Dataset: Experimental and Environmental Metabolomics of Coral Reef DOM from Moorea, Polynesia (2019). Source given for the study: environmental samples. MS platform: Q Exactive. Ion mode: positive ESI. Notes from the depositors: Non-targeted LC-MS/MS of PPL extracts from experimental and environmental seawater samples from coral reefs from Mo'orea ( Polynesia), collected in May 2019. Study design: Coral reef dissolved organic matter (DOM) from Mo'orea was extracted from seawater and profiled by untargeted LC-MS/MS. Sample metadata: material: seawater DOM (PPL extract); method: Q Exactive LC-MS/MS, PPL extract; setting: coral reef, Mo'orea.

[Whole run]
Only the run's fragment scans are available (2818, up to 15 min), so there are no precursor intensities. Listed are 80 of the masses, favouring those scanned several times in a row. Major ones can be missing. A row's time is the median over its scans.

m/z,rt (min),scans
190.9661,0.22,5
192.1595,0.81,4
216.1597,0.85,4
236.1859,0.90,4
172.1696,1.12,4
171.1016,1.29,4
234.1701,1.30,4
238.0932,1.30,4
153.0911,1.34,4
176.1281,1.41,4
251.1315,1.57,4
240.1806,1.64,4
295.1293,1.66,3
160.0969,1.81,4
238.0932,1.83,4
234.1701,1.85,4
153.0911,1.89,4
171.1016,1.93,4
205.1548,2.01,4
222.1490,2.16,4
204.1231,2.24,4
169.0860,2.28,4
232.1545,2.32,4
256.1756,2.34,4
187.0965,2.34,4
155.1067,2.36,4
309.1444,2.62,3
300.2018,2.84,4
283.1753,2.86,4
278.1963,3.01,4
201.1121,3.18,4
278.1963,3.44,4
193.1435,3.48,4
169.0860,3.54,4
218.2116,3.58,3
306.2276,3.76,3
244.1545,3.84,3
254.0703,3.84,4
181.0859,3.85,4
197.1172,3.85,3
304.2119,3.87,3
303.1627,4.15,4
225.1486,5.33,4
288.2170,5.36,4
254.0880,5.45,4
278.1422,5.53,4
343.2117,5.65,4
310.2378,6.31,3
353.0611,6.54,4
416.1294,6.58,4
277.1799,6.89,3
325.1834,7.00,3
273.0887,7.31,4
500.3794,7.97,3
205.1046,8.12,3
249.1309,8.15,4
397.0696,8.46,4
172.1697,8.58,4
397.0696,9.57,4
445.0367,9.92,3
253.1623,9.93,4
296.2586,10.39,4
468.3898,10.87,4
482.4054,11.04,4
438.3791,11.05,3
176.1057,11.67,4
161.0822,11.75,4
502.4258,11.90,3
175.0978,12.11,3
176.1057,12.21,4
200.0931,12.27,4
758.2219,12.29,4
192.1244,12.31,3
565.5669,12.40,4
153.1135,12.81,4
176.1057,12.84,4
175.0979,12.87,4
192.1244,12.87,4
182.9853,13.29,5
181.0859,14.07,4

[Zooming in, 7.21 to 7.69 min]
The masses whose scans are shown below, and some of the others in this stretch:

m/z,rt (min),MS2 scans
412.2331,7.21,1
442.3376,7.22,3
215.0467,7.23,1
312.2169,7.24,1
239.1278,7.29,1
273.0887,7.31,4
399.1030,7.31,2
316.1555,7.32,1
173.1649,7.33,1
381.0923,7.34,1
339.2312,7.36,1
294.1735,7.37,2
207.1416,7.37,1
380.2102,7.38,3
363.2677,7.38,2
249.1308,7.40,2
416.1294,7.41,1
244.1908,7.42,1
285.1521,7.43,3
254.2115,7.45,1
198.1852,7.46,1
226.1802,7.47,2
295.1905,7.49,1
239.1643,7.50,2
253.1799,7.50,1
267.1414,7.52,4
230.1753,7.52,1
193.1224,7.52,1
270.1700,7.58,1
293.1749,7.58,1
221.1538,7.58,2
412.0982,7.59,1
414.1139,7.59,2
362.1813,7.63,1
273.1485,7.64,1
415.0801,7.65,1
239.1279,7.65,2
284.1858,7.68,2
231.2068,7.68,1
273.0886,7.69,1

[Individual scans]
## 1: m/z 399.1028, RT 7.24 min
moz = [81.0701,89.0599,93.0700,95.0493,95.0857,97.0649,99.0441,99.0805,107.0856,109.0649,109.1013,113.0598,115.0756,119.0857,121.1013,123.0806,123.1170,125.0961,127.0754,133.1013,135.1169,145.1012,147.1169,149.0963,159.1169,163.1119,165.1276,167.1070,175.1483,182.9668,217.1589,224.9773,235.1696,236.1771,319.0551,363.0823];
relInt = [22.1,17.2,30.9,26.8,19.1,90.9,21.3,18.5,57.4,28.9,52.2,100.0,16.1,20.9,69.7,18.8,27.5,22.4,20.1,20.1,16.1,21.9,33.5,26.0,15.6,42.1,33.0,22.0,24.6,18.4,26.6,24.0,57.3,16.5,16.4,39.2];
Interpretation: Mass differences fit 2 H2O to 363.0823. Low-mass fragments fit 167.1070 C10H15O2+, 165.1276 C11H17O+, 163.1119 C11H15O+, 159.1169 C12H15+, 149.0963 C10H13O+, 147.1169 C11H15+, 145.1012 C11H13+, 135.1169 C10H15+, 133.1013 C10H13+, 127.0754 C7H11O2+, 125.0961 C8H13O+, 123.1170 C9H15+, 119.0857 C9H11+, 115.0756 C6H11O2+, 113.0598 C6H9O2+, 109.1013 C8H13+, 109.0649 C7H9O+, 107.0856 C8H11+, 99.0805 C6H11O+, 99.0441 C5H7O2+, 97.0649 C6H9O+, 95.0857 C7H11+, 95.0493 C6H7O+, 93.0700 C7H9+, 89.0599 C4H9O2+, 81.0701 C6H9+. Formula candidates: C16H19N2O10+, score 0.11.

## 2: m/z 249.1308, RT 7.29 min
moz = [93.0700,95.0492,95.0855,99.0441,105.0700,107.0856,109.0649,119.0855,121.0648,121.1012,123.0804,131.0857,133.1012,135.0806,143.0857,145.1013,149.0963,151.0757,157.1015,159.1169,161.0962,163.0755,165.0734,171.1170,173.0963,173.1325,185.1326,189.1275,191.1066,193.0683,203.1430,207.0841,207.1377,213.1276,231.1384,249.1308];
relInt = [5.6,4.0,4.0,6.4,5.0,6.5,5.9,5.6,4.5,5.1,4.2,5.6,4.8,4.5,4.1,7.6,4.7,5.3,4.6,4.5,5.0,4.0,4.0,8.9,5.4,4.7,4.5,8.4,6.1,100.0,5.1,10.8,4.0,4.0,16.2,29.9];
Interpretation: Tentative composition C15H21OS+. This spectrum alone may not be enough to confirm it. (p = 0.57).
Peaks: 93.0700 = C7H9+; 95.0492 = C6H7O+; 95.0855 = C7H11+; 105.0700 = C8H9+; 107.0856 = C8H11+; 109.0649 = C7H9O+; 119.0855 = C9H11+; 121.0648 = C8H9O+; 131.0857 = C10H11+; 133.1012 = C10H13+; 135.0806 = C9H11O+; 143.0857 = C11H11+; 145.1013 = C11H13+; 149.0963 = C10H13O+; 157.1015 = C12H13+; 159.1169 = C12H15+; 161.0962 = C11H13O+; 165.0734 = C10H13S+; 171.1170 = C13H15+; 173.0963 = C12H13O+; 173.1325 = C13H17+; 185.1326 = C14H17+; 189.1275 = C13H17O+; 193.0683 = C11H13OS+; 203.1430 = C14H19O+; 207.0841 = C12H15OS+; 213.1276 = C15H17O+; 249.1308 = C15H21OS+ (precursor)

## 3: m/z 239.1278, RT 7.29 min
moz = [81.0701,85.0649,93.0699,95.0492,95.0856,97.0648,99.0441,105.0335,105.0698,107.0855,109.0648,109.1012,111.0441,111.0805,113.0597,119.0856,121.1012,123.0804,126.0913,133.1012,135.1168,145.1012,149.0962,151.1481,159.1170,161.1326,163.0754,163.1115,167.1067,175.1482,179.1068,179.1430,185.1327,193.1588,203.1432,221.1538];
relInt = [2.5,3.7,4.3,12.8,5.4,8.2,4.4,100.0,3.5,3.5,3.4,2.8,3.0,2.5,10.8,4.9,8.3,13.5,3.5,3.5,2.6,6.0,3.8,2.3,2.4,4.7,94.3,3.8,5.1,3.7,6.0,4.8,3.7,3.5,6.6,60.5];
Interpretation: Likely formula C13H18O4 ([M+H]+, ion C13H19O4+). (p = 0.94).
Peaks: 93.0699 = C7H9+; 95.0492 = C6H7O+; 95.0856 = C7H11+; 97.0648 = C6H9O+; 99.0441 = C5H7O2+; 105.0335 = C7H5O+; 113.0597 = C6H9O2+; 119.0856 = C9H11+; 145.1012 = C11H13+; 161.1326 = C12H17+; 163.0754 = C10H11O2+; 167.1067 = C10H15O2+; 179.1068 = C11H15O2+

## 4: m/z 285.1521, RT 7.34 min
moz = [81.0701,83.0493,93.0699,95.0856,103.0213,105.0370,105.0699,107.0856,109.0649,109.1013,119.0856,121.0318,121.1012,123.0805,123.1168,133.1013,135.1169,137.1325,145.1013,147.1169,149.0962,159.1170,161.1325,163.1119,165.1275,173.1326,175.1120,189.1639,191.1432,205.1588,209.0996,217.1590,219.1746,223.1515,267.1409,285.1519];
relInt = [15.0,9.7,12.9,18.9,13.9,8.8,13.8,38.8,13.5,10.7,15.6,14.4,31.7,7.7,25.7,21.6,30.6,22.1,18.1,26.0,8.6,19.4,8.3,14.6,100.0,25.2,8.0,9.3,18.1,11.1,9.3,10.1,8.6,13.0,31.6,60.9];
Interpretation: The ion is C15H25O3S+. (p = 0.98).
Peaks: 81.0701 = C6H9+; 83.0493 = C5H7O+; 93.0699 = C7H9+; 95.0856 = C7H11+; 103.0213 = C4H7OS+; 105.0370 = C4H9OS+; 105.0699 = C8H9+; 107.0856 = C8H11+; 109.0649 = C7H9O+; 109.1013 = C8H13+; 119.0856 = C9H11+; 121.0318 = C4H9O2S+; 123.1168 = C9H15+; 133.1013 = C10H13+; 135.1169 = C10H15+; 137.1325 = C10H17+; 145.1013 = C11H13+; 147.1169 = C11H15+; 149.0962 = C10H13O+; 159.1170 = C12H15+; 161.1325 = C12H17+; 163.1119 = C11H15O+; 165.1275 = C11H17O+; 173.1326 = C13H17+; 175.1120 = C12H15O+; 189.1639 = C14H21+; 191.1432 = C13H19O+; 205.1588 = C14H21O+; 209.0996 = C12H17OS+; 217.1590 = C15H21O+; 219.1746 = C15H23O+; 223.1515 = C14H23S+; 267.1409 = C15H23O2S+; 285.1519 = C15H25O3S+ (precursor)

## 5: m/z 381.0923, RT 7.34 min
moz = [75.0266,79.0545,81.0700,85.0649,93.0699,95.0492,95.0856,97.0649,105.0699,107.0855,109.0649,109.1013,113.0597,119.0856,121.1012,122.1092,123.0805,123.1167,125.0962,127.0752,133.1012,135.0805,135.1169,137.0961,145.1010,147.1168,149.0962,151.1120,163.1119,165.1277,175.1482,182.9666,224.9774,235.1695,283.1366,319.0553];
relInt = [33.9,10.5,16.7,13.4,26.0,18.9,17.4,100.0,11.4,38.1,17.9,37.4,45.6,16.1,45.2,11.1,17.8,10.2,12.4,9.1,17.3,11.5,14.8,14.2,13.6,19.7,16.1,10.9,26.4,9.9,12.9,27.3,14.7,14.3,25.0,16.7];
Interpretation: Formula candidates: C18H22O5PS+, score 0.71; C19H22ClO4S+, score 0.16. Top candidate: [M+H]+ of C18H21O5PS. If C18H22O5PS+: assigned ions: 319.0553 C16H16O3PS+, 224.9774 C9H6O3PS+, 175.1482 C13H19+, 165.1277 C11H17O+, 163.1119 C11H15O+, 151.1120 C10H15O+, 149.0962 C10H13O+, 147.1168 C11H15+, 145.1010 C11H13+, 137.0961 C9H13O+, 135.1169 C10H15+, 135.0805 C9H11O+, 133.1012 C10H13+, 127.0752 C7H11O2+, 125.0962 C8H13O+, 123.1167 C9H15+, 119.0856 C9H11+, 113.0597 C6H9O2+, 109.1013 C8H13+, 109.0649 C7H9O+, 107.0855 C8H11+, 105.0699 C8H9+, 97.0649 C6H9O+, 95.0856 C7H11+, 95.0492 C6H7O+, 93.0699 C7H9+, 85.0649 C5H9O+, 81.0700 C6H9+, 79.0545 C6H7+, 75.0266 C3H7S+.

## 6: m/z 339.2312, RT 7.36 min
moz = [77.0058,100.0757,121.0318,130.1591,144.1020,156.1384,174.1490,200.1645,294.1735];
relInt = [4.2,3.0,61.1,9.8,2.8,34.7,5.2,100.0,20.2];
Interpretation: Mass differences fit C2H7N to 294.1735. Low-mass fragments fit 174.1490 C9H20NO2+, 130.1591 C8H20N+.

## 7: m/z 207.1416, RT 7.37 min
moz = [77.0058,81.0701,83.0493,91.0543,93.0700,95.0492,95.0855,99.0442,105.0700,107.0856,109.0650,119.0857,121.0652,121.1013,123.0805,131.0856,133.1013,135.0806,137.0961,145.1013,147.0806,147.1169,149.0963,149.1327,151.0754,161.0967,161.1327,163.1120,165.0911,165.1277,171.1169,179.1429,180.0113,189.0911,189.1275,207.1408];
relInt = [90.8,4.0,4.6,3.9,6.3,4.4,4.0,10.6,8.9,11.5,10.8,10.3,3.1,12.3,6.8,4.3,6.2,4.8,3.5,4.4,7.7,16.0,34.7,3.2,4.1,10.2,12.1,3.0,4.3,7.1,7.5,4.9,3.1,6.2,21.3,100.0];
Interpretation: The ion is C10H23O2S+. Another ion of the same compound would help confirm this.

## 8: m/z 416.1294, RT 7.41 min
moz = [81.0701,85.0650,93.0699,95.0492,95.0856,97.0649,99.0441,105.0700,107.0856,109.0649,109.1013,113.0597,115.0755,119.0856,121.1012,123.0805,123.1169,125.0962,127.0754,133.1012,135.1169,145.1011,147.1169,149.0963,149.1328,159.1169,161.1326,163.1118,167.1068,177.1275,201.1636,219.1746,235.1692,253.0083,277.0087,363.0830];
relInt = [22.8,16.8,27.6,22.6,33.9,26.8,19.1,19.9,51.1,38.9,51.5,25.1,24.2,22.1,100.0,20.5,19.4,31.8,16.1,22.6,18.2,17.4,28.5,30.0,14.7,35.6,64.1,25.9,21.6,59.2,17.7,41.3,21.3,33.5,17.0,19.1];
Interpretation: Low-mass fragments fit 167.1068 C10H15O2+, 163.1118 C11H15O+, 161.1326 C12H17+, 159.1169 C12H15+, 149.1328 C11H17+, 149.0963 C10H13O+, 147.1169 C11H15+, 145.1011 C11H13+, 135.1169 C10H15+, 133.1012 C10H13+, 127.0754 C7H11O2+, 125.0962 C8H13O+, 123.1169 C9H15+, 119.0856 C9H11+, 115.0755 C6H11O2+, 113.0597 C6H9O2+, 109.1013 C8H13+, 109.0649 C7H9O+, 107.0856 C8H11+, 105.0700 C8H9+, 99.0441 C5H7O2+, 97.0649 C6H9O+, 95.0856 C7H11+, 95.0492 C6H7O+, 93.0699 C7H9+, 85.0650 C5H9O+, 81.0701 C6H9+. Formula candidates: C12H28NNaO11P+, score 0.10.

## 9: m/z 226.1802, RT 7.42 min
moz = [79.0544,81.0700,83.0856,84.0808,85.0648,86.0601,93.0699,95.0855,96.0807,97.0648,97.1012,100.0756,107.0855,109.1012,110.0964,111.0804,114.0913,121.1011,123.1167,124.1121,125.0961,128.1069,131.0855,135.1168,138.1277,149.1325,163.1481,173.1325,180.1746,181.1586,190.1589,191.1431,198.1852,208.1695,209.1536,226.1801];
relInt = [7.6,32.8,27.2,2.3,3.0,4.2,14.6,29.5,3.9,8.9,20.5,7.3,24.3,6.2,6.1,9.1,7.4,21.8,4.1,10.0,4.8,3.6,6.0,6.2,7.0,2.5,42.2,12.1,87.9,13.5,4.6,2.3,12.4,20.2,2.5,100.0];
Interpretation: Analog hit: Brassylic acid | O=C(O)CCCCCCCCCCCC(=O)O | [M+H-H2O]+ | delta -0.9840 | +HN -O. 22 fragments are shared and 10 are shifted. That gives C13H24NO2+. Suggests O replaced by NH (such as acid to amide). The scaffold is a hypothesis.
Peaks: 79.0544 = C6H7+; 81.0700 = C6H9+; 83.0856 = C6H11+; 84.0808 = C5H10N+; 85.0648 = C5H9O+; 93.0699 = C7H9+; 95.0855 = C7H11+; 96.0807 = C6H10N+; 97.0648 = C6H9O+; 97.1012 = C7H13+; 100.0756 = C5H10NO+; 107.0855 = C8H11+; 109.1012 = C8H13+; 110.0964 = C7H12N+; 111.0804 = C7H11O+; 114.0913 = C6H12NO+; 123.1167 = C9H15+; 124.1121 = C8H14N+; 125.0961 = C8H13O+; 128.1069 = C7H14NO+; 131.0855 = C10H11+; 135.1168 = C10H15+; 138.1277 = C9H16N+; 149.1325 = C11H17+; 163.1481 = C12H19+; 173.1325 = C13H17+; 180.1746 = C12H22N+; 181.1586 = C12H21O+; 190.1589 = C13H20N+; 191.1431 = C13H19O+; 208.1695 = C13H22NO+; 209.1536 = C13H21O2+; 226.1801 = C13H24NO2+ (precursor)

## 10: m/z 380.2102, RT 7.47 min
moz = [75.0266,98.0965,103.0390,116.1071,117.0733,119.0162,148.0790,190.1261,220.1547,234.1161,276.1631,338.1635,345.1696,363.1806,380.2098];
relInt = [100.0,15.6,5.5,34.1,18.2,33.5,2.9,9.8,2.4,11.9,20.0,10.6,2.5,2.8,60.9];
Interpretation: Precursor ion composition C17H34NO6S+; no structure assigned.
Peaks: 75.0266 = C3H7S+; 98.0965 = C6H12N+; 103.0390 = C4H7O3+; 116.1071 = C6H14NO+; 117.0733 = C6H13S+; 119.0162 = C4H7O2S+; 190.1261 = C9H20NOS+; 234.1161 = C10H20NO3S+; 276.1631 = C13H26NO3S+; 338.1635 = C14H28NO6S+; 380.2098 = C17H34NO6S+ (precursor)

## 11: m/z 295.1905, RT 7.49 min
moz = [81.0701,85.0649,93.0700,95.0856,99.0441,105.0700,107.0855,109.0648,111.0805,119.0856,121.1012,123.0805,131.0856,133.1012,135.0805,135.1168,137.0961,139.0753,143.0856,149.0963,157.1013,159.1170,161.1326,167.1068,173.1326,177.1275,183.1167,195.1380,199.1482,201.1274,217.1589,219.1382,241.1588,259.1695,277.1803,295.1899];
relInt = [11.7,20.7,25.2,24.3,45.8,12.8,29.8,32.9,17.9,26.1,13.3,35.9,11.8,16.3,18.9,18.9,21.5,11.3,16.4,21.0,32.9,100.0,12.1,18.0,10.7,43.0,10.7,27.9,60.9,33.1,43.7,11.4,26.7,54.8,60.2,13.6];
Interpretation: The ion is C17H27O4+. (p = 1.00).
Peaks: 81.0701 = C6H9+; 85.0649 = C5H9O+; 93.0700 = C7H9+; 95.0856 = C7H11+; 99.0441 = C5H7O2+; 105.0700 = C8H9+; 107.0855 = C8H11+; 109.0648 = C7H9O+; 111.0805 = C7H11O+; 119.0856 = C9H11+; 131.0856 = C10H11+; 133.1012 = C10H13+; 135.0805 = C9H11O+; 135.1168 = C10H15+; 137.0961 = C9H13O+; 139.0753 = C8H11O2+; 143.0856 = C11H11+; 149.0963 = C10H13O+; 157.1013 = C12H13+; 159.1170 = C12H15+; 161.1326 = C12H17+; 167.1068 = C10H15O2+; 173.1326 = C13H17+; 177.1275 = C12H17O+; 183.1167 = C14H15+; 195.1380 = C12H19O2+; 199.1482 = C15H19+; 201.1274 = C14H17O+; 217.1589 = C15H21O+; 219.1382 = C14H19O2+; 241.1588 = C17H21O+; 259.1695 = C17H23O2+; 277.1803 = C17H25O3+; 295.1899 = C17H27O4+ (precursor)

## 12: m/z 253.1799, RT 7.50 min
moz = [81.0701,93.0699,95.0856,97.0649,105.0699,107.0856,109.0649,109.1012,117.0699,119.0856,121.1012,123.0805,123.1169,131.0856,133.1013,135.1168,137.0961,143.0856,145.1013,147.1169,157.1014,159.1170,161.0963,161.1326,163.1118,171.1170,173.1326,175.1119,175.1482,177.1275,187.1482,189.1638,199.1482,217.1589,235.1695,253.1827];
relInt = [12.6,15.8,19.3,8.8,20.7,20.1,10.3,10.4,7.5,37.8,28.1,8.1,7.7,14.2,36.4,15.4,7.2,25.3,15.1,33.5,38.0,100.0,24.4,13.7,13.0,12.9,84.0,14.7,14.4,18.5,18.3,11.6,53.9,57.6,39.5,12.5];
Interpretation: Likely formula C15H24O3 ([M+H]+, ion C15H25O3+). (p = 0.84).
Peaks: 81.0701 = C6H9+; 93.0699 = C7H9+; 95.0856 = C7H11+; 97.0649 = C6H9O+; 105.0699 = C8H9+; 107.0856 = C8H11+; 109.0649 = C7H9O+; 109.1012 = C8H13+; 117.0699 = C9H9+; 119.0856 = C9H11+; 123.1169 = C9H15+; 131.0856 = C10H11+; 133.1013 = C10H13+; 135.1168 = C10H15+; 137.0961 = C9H13O+; 147.1169 = C11H15+; 157.1014 = C12H13+; 159.1170 = C12H15+; 161.1326 = C12H17+; 163.1118 = C11H15O+; 171.1170 = C13H15+; 173.1326 = C13H17+; 175.1119 = C12H15O+; 175.1482 = C13H19+; 177.1275 = C12H17O+; 187.1482 = C14H19+; 189.1638 = C14H21+; 199.1482 = C15H19+; 217.1589 = C15H21O+; 235.1695 = C15H23O2+; 253.1827 = C15H25O3+ (precursor)

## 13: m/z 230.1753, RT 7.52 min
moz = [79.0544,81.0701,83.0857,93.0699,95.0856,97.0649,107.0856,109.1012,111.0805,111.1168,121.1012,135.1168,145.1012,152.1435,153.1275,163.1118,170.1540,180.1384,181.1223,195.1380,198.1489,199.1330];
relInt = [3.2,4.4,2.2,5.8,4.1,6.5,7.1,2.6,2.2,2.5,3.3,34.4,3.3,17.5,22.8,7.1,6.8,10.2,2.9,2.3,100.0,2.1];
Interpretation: Likely formula C12H23NO3 ([M+H]+, ion C12H24NO3+). (p = 1.00).
Peaks: 81.0701 = C6H9+; 93.0699 = C7H9+; 95.0856 = C7H11+; 97.0649 = C6H9O+; 107.0856 = C8H11+; 135.1168 = C10H15+; 152.1435 = C10H18N+; 153.1275 = C10H17O+; 163.1118 = C11H15O+; 170.1540 = C10H20NO+; 180.1384 = C11H18NO+; 198.1489 = C11H20NO2+

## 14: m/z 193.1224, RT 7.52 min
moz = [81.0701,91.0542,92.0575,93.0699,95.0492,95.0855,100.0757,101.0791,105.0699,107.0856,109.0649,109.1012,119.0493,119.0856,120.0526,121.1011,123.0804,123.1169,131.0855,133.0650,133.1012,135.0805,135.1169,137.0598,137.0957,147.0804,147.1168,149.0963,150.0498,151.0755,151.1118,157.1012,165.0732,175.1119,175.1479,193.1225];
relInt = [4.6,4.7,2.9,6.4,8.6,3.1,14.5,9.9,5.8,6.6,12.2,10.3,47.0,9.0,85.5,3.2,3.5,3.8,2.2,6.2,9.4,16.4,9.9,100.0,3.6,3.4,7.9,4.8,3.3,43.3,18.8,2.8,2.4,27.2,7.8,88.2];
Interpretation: The ion is C12H17O2+. (p = 1.00).
Peaks: 81.0701 = C6H9+; 91.0542 = C7H7+; 93.0699 = C7H9+; 95.0492 = C6H7O+; 105.0699 = C8H9+; 107.0856 = C8H11+; 109.0649 = C7H9O+; 109.1012 = C8H13+; 119.0493 = C8H7O+; 119.0856 = C9H11+; 133.0650 = C9H9O+; 133.1012 = C10H13+; 135.0805 = C9H11O+; 135.1169 = C10H15+; 137.0598 = C8H9O2+; 147.1168 = C11H15+; 149.0963 = C10H13O+; 151.0755 = C9H11O2+; 151.1118 = C10H15O+; 175.1119 = C12H15O+; 193.1225 = C12H17O2+ (precursor)

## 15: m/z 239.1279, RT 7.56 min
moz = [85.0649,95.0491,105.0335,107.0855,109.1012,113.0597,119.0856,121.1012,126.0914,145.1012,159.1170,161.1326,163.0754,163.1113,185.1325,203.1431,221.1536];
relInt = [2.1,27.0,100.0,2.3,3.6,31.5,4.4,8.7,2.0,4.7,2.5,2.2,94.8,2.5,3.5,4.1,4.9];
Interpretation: Likely formula C13H18O4 ([M+H]+, ion C13H19O4+). (p = 0.98).
Peaks: 95.0491 = C6H7O+; 105.0335 = C7H5O+; 113.0597 = C6H9O2+; 119.0856 = C9H11+; 145.1012 = C11H13+; 163.0754 = C10H11O2+

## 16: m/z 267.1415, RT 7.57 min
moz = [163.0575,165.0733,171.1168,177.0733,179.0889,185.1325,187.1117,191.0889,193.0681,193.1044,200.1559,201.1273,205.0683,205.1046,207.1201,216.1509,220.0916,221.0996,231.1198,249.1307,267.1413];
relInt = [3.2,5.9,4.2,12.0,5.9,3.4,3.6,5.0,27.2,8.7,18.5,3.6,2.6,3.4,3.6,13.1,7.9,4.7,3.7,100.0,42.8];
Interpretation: The ion is C15H23O2S+. (p = 0.91).
Peaks: 165.0733 = C10H13S+; 171.1168 = C13H15+; 177.0733 = C11H13S+; 179.0889 = C11H15S+; 191.0889 = C12H15S+; 193.0681 = C11H13OS+; 193.1044 = C12H17S+; 200.1559 = C15H20+•; 216.1509 = C15H20O+•; 221.0996 = C13H17OS+; 249.1307 = C15H21OS+; 267.1413 = C15H23O2S+ (precursor)

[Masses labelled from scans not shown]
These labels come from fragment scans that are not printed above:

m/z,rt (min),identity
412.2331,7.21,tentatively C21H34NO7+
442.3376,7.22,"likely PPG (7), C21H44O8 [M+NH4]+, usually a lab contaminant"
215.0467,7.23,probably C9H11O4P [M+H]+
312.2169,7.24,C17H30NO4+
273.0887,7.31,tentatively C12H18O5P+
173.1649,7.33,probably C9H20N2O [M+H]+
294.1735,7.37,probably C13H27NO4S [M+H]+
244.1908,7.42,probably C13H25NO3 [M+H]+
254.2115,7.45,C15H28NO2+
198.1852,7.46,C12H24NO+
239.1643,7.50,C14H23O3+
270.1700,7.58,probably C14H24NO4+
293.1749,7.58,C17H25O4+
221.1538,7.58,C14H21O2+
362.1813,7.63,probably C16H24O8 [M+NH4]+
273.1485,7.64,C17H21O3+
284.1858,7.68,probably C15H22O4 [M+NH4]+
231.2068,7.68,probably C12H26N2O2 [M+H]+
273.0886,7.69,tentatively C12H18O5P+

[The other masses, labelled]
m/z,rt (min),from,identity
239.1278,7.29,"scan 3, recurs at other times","probably C13H18O4 [M+H]+ (perhaps background, or a peak's tail)"
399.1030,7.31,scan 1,no label
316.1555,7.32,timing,probably [M+Na]+ of the molecule that gives 294.1735 (C13H27NO4S)
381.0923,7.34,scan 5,no label
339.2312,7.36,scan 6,no label
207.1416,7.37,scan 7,probably C10H23O2S+
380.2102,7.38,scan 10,C17H34NO6S+
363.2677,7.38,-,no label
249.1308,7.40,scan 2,tentatively C15H21OS+
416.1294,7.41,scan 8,no label
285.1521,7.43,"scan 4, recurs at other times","C15H25O3S+ (perhaps background, or a peak's tail)"
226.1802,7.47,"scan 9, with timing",probably [M+H-H2O]+ of the molecule that gives 244.1908 (C13H25NO3)
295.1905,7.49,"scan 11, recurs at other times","C17H27O4+ (perhaps background, or a peak's tail)"
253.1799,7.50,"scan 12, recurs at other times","probably C15H24O3 [M+H]+ (perhaps background, or a peak's tail)"
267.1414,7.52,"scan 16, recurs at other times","C15H23O2S+ (perhaps background, or a peak's tail)"
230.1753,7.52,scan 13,probably C12H23NO3 [M+H]+
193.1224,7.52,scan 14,C12H17O2+
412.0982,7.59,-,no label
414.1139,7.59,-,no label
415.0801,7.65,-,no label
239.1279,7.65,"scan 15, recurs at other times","probably C13H18O4 [M+H]+ (perhaps background, or a peak's tail)"

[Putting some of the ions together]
- At 7.37 min, 2 masses probably come from one molecule, C13H27NO4S: 294.1735 [M+H]+ and 316.1555 [M+Na]+.
- At 7.42 min, 2 masses probably come from one molecule, C13H25NO3: 244.1908 [M+H]+ and 226.1802 [M+H-H2O]+.